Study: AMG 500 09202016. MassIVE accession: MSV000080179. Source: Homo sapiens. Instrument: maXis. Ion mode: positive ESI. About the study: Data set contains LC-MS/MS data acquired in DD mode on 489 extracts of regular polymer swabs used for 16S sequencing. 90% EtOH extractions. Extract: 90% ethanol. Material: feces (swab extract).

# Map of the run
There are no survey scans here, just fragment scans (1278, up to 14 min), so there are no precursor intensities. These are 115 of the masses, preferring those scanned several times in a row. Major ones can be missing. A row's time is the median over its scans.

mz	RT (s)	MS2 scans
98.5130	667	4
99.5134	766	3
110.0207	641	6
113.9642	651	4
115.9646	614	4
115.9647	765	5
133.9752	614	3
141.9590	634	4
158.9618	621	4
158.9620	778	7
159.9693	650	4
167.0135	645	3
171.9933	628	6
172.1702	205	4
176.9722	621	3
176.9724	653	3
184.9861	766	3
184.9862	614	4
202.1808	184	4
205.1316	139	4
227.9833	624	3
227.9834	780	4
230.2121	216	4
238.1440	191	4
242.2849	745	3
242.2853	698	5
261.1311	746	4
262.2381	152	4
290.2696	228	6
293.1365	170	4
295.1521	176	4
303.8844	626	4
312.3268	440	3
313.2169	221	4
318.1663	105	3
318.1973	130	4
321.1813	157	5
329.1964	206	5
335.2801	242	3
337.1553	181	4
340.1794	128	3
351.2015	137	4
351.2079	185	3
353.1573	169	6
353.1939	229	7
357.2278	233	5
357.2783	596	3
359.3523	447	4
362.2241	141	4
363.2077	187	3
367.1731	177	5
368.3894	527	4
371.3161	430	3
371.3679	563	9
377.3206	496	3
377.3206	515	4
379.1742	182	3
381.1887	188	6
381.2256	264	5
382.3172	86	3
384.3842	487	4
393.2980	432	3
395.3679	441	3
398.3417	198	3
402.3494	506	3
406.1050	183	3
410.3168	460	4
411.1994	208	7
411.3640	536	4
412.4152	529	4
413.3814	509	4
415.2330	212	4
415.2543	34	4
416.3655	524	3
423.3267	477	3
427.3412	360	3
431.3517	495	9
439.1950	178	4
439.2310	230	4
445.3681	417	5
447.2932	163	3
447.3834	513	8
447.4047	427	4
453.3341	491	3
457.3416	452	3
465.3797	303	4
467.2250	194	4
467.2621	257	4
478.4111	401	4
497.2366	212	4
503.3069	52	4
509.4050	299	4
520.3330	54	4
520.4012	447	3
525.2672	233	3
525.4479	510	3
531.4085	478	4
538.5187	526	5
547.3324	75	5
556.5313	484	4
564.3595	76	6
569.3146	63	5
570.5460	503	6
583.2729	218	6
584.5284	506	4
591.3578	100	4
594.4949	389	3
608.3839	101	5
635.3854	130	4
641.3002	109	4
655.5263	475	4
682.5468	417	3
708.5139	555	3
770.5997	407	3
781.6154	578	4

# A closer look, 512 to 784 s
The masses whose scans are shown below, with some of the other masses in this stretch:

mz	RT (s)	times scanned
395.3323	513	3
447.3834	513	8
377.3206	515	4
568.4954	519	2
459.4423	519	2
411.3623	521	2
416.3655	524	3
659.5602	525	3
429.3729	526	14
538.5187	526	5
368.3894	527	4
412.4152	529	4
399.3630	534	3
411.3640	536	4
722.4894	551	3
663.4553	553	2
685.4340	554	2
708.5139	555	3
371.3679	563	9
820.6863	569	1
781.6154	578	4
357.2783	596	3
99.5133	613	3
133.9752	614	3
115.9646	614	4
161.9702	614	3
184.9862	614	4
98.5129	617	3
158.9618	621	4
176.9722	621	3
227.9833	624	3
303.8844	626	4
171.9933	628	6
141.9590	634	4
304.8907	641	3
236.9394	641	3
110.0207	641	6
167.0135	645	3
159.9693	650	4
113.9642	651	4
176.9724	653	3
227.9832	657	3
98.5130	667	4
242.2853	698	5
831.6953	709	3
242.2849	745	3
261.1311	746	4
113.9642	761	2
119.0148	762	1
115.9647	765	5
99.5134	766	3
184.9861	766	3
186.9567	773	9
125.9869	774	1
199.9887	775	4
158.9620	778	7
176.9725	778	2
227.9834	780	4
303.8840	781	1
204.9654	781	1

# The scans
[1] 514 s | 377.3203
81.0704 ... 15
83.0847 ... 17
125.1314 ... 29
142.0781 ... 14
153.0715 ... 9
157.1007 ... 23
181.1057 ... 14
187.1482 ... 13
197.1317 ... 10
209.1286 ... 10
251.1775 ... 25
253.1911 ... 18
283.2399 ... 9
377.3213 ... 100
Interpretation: Tentative composition C28H41+.

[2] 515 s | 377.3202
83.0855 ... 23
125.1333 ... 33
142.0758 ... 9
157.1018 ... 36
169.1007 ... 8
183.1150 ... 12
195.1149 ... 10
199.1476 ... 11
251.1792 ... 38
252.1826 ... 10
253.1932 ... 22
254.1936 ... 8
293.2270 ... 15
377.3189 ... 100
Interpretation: Ion formula C28H41+; adduct and structure open. Confidence 0.99. Class: Steroids and steroid derivatives.
Peak formulas, by exact mass:
83.0855 = C6H11+
125.1333 = C9H17+
157.1018 = C12H13+
169.1007 = C13H13+
199.1476 = C15H19+
251.1792 = C19H23+
293.2270 = C22H29+
377.3189 = C28H41+ precursor

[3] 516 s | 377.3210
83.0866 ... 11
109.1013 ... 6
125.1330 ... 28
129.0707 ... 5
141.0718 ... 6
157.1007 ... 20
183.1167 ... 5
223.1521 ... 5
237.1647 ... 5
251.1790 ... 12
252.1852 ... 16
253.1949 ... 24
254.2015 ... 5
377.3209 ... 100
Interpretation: Tentative composition C28H41+. Confidence 0.78.
Peak formulas, by exact mass:
83.0866 = C6H11+
109.1013 = C8H13+
125.1330 = C9H17+
129.0707 = C10H9+
157.1007 = C12H13+
183.1167 = C14H15+
237.1647 = C18H21+
251.1790 = C19H23+
253.1949 = C19H25+
377.3209 = C28H41+ precursor
Chance of each structure for C28H44O2 [M+H-2H2O]+:
5,6-Epoxyergosterol, CC(C)C(C)C=CC(C)C1CCC2C3=CC4OC45CC(O)CCC5(C)C3CCC21C: 0.08
1alpha-hydroxyvitamin D2, C=C1C(=CC=C2CCCC3(C)C2CCC3C(C)C=CC(C)C(C)C)CC(O)CC1O: 0.06
other: 0.86

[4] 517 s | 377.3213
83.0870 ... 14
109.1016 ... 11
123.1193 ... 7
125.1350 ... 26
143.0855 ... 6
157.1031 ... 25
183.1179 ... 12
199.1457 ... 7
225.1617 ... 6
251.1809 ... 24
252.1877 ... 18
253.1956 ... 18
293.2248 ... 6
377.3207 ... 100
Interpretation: Tentative composition C28H41+. This scan alone may not settle the call.

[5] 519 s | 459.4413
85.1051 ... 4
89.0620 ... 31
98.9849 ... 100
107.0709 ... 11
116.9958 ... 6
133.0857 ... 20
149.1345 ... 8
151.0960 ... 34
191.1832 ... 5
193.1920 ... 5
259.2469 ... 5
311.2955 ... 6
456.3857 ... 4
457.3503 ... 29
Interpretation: Likely formula C28H58O4 ([M+H]+, ion C28H59O4+). Some main peaks are unassigned, so the spectrum may be mixed.

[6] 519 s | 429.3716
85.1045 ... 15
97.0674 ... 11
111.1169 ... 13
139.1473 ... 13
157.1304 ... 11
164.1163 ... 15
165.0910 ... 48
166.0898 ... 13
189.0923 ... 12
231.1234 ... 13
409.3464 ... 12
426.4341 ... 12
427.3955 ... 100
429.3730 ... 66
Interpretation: Ion formula C29H49O2+; adduct and structure open. This scan alone may not settle the call.

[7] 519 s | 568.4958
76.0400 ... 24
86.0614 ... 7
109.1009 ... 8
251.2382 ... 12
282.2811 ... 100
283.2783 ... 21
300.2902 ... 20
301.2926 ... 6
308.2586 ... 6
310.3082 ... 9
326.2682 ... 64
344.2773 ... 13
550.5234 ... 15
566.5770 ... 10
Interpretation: Tentative composition C34H66NO5+. Confidence 0.57.
Peak formulas, by exact mass:
76.0400 = C2H6NO2+
109.1009 = C8H13+
251.2382 = C17H31O+
282.2811 = C18H36NO+
300.2902 = C18H38NO2+
308.2586 = C19H34NO2+
326.2682 = C19H36NO3+

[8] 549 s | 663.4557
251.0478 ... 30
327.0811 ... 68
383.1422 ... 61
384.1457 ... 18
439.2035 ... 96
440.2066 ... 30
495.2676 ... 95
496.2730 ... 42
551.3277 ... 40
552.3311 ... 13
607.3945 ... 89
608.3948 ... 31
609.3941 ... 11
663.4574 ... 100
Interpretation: Neutral formula C42H63O4P ([M+H]+); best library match Tris(2,4-di-tert-butylphenyl)phosphate, SMILES C(C)(C)(C)c1cc(C(C)(C)C)ccc1OP(=O)(Oc1ccc(C(C)(C)C)cc1C(C)(C)C)Oc1ccc(C(C)(C)C)cc1C(C)(C)C.
Peak formulas, by exact mass:
383.1422 = C22H24O4P+
439.2035 = C26H32O4P+
495.2676 = C30H40O4P+
551.3277 = C34H48O4P+
607.3945 = C38H56O4P+
663.4574 = C42H64O4P+ precursor

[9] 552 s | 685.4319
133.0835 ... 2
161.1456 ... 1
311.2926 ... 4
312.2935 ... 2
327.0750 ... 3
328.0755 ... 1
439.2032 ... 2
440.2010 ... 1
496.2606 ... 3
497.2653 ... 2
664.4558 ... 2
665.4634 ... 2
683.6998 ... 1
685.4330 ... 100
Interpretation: Comes out with scan 8, and together they fit one molecule, C42H63O4P, as [M+H]+ there and [M+Na]+ here. The ion is then C42H63NaO4P+.

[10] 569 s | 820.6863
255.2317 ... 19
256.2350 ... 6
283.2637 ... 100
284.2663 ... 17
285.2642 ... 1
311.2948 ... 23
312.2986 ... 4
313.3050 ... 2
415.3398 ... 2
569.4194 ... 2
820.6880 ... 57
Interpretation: Tentative composition C46H94NO10+. Confidence 0.70.
Peak formulas, by exact mass:
255.2317 = C16H31O2+
283.2637 = C18H35O2+
311.2948 = C20H39O2+
820.6880 = C46H94NO10+ precursor
Chance of each structure for C46H90O10 [M+NH4]+:
CCCCCCCCCCCCCCCC(=O)OCCOCCOCCOCCOCCOCCOCCOC(=O)CCCCCCCCCCCCCCC: 0.33
other: 0.67

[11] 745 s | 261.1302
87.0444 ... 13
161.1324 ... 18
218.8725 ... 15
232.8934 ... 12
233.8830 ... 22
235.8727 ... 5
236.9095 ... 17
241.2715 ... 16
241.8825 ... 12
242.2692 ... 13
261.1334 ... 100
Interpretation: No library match. No confident formula. Fragments with one fitting formula: 161.1324 C12H17+.

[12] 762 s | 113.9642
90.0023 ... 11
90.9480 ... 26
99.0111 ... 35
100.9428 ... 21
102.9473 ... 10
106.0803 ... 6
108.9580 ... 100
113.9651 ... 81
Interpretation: Likely iron adduct ion: FeC2H4NO+. Confidence 0.95.

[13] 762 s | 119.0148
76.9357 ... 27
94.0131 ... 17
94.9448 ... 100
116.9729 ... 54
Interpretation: Reads as inorganic or metal-containing ion. This scan alone may not settle the call. Confidence 0.69.

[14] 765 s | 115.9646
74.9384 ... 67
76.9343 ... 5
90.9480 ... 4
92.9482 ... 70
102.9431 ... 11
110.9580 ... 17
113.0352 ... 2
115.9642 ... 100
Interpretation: Reads as inorganic or metal-containing ion. Confidence 0.80.

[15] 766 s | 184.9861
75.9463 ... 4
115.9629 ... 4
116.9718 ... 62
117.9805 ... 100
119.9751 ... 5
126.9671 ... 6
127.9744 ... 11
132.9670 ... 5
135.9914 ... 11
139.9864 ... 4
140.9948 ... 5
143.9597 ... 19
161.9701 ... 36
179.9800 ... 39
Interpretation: Reads as inorganic or metal-containing ion. Confidence 0.80.

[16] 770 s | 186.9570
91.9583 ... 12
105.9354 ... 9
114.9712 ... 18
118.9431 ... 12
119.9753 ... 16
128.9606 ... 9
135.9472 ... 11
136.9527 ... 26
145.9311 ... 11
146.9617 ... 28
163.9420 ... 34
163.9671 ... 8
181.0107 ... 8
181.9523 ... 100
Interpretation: Reads as inorganic or metal-containing ion. Confidence 0.80.

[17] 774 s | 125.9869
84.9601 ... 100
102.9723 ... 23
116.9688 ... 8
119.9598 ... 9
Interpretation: Reads as inorganic or metal-containing ion. Confidence 0.80.

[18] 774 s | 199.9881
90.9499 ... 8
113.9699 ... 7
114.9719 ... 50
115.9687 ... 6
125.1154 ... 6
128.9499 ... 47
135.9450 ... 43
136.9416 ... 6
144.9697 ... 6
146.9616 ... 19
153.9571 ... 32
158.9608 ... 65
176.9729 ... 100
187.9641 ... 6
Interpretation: Reads as inorganic or metal-containing ion. Confidence 0.80.

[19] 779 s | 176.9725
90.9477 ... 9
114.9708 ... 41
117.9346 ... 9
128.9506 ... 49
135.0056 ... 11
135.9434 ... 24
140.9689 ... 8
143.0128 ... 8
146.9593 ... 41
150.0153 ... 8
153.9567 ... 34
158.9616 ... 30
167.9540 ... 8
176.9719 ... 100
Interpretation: Reads as inorganic or metal-containing ion. Confidence 0.80.

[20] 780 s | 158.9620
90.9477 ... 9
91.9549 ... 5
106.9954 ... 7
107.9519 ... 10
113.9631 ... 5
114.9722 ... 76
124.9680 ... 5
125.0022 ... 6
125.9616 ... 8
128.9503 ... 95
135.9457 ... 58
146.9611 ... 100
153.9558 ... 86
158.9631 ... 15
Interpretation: Reads as salt cluster ion. Confidence 0.80.

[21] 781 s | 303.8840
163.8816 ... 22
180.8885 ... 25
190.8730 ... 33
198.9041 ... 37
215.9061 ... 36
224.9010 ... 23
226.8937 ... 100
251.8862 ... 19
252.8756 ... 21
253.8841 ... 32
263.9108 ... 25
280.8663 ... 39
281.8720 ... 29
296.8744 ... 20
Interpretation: Reads as inorganic or metal-containing ion. This scan alone may not settle the call. Confidence 0.78.

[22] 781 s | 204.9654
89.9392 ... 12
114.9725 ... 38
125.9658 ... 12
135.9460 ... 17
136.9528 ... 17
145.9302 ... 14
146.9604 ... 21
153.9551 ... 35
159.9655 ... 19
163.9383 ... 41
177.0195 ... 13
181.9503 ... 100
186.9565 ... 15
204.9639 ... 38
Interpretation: Reads as inorganic or metal-containing ion. Confidence 0.80.

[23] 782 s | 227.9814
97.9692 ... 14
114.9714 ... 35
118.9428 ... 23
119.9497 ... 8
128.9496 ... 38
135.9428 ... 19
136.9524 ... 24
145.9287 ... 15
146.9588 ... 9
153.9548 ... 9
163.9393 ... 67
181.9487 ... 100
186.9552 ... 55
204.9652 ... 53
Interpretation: Reads as inorganic or metal-containing ion. Confidence 0.80.

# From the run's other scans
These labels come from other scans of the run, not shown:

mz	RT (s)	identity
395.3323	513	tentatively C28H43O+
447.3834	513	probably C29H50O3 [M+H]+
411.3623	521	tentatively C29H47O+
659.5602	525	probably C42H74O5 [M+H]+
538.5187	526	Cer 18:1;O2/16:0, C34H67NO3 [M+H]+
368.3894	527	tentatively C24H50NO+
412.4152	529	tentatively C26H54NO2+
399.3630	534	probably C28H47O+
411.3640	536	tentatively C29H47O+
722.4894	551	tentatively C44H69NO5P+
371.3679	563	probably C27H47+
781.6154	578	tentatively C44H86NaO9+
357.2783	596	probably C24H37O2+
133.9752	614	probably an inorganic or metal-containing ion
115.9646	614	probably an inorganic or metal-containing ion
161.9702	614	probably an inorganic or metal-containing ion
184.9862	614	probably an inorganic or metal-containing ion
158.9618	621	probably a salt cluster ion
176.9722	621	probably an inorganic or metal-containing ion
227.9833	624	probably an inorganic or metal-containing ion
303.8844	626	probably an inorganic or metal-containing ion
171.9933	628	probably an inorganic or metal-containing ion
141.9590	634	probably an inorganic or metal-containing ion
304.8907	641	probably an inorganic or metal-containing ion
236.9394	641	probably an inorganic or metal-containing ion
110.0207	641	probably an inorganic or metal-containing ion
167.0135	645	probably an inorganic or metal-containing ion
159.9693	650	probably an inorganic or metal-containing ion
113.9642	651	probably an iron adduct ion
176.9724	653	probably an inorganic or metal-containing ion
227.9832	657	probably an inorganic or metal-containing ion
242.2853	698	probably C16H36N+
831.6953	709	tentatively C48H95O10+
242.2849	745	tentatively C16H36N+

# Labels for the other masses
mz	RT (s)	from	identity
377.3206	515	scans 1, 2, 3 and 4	tentatively C28H41+
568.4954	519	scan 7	tentatively C34H66NO5+
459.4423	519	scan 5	probably C28H58O4 [M+H]+ (the spectrum may be mixed)
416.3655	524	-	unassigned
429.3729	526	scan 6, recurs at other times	probably C29H49O2+ (perhaps background, or a peak's tail)
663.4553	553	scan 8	putatively Tris(2,4-di-tert-butylphenyl)phosphate, C42H63O4P [M+H]+, usually a lab contaminant
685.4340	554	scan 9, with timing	probably [M+Na]+ of the molecule that gives 663.4553 (putatively Tris(2,4-di-tert-butylphenyl)phosphate), usually a lab contaminant
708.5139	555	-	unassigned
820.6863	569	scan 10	tentatively C46H94NO10+
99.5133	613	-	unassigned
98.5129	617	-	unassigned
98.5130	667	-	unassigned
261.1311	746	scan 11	unassigned
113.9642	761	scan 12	probably an iron adduct ion
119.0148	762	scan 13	probably an inorganic or metal-containing ion
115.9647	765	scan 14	probably an inorganic or metal-containing ion
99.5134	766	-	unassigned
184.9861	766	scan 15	probably an inorganic or metal-containing ion
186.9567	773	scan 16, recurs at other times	probably an inorganic or metal-containing ion (perhaps background, or a peak's tail)
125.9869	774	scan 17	probably an inorganic or metal-containing ion
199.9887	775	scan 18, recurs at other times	probably an inorganic or metal-containing ion (perhaps background, or a peak's tail)
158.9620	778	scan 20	probably a salt cluster ion
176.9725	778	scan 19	probably an inorganic or metal-containing ion
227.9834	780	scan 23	probably an inorganic or metal-containing ion
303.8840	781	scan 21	probably an inorganic or metal-containing ion
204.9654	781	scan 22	probably an inorganic or metal-containing ion

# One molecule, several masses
- At 553 s, 2 masses probably come from one molecule, putatively Tris(2,4-di-tert-butylphenyl)phosphate (C42H63O4P), usually a lab contaminant: 663.4553 [M+H]+ and 685.4340 [M+Na]+.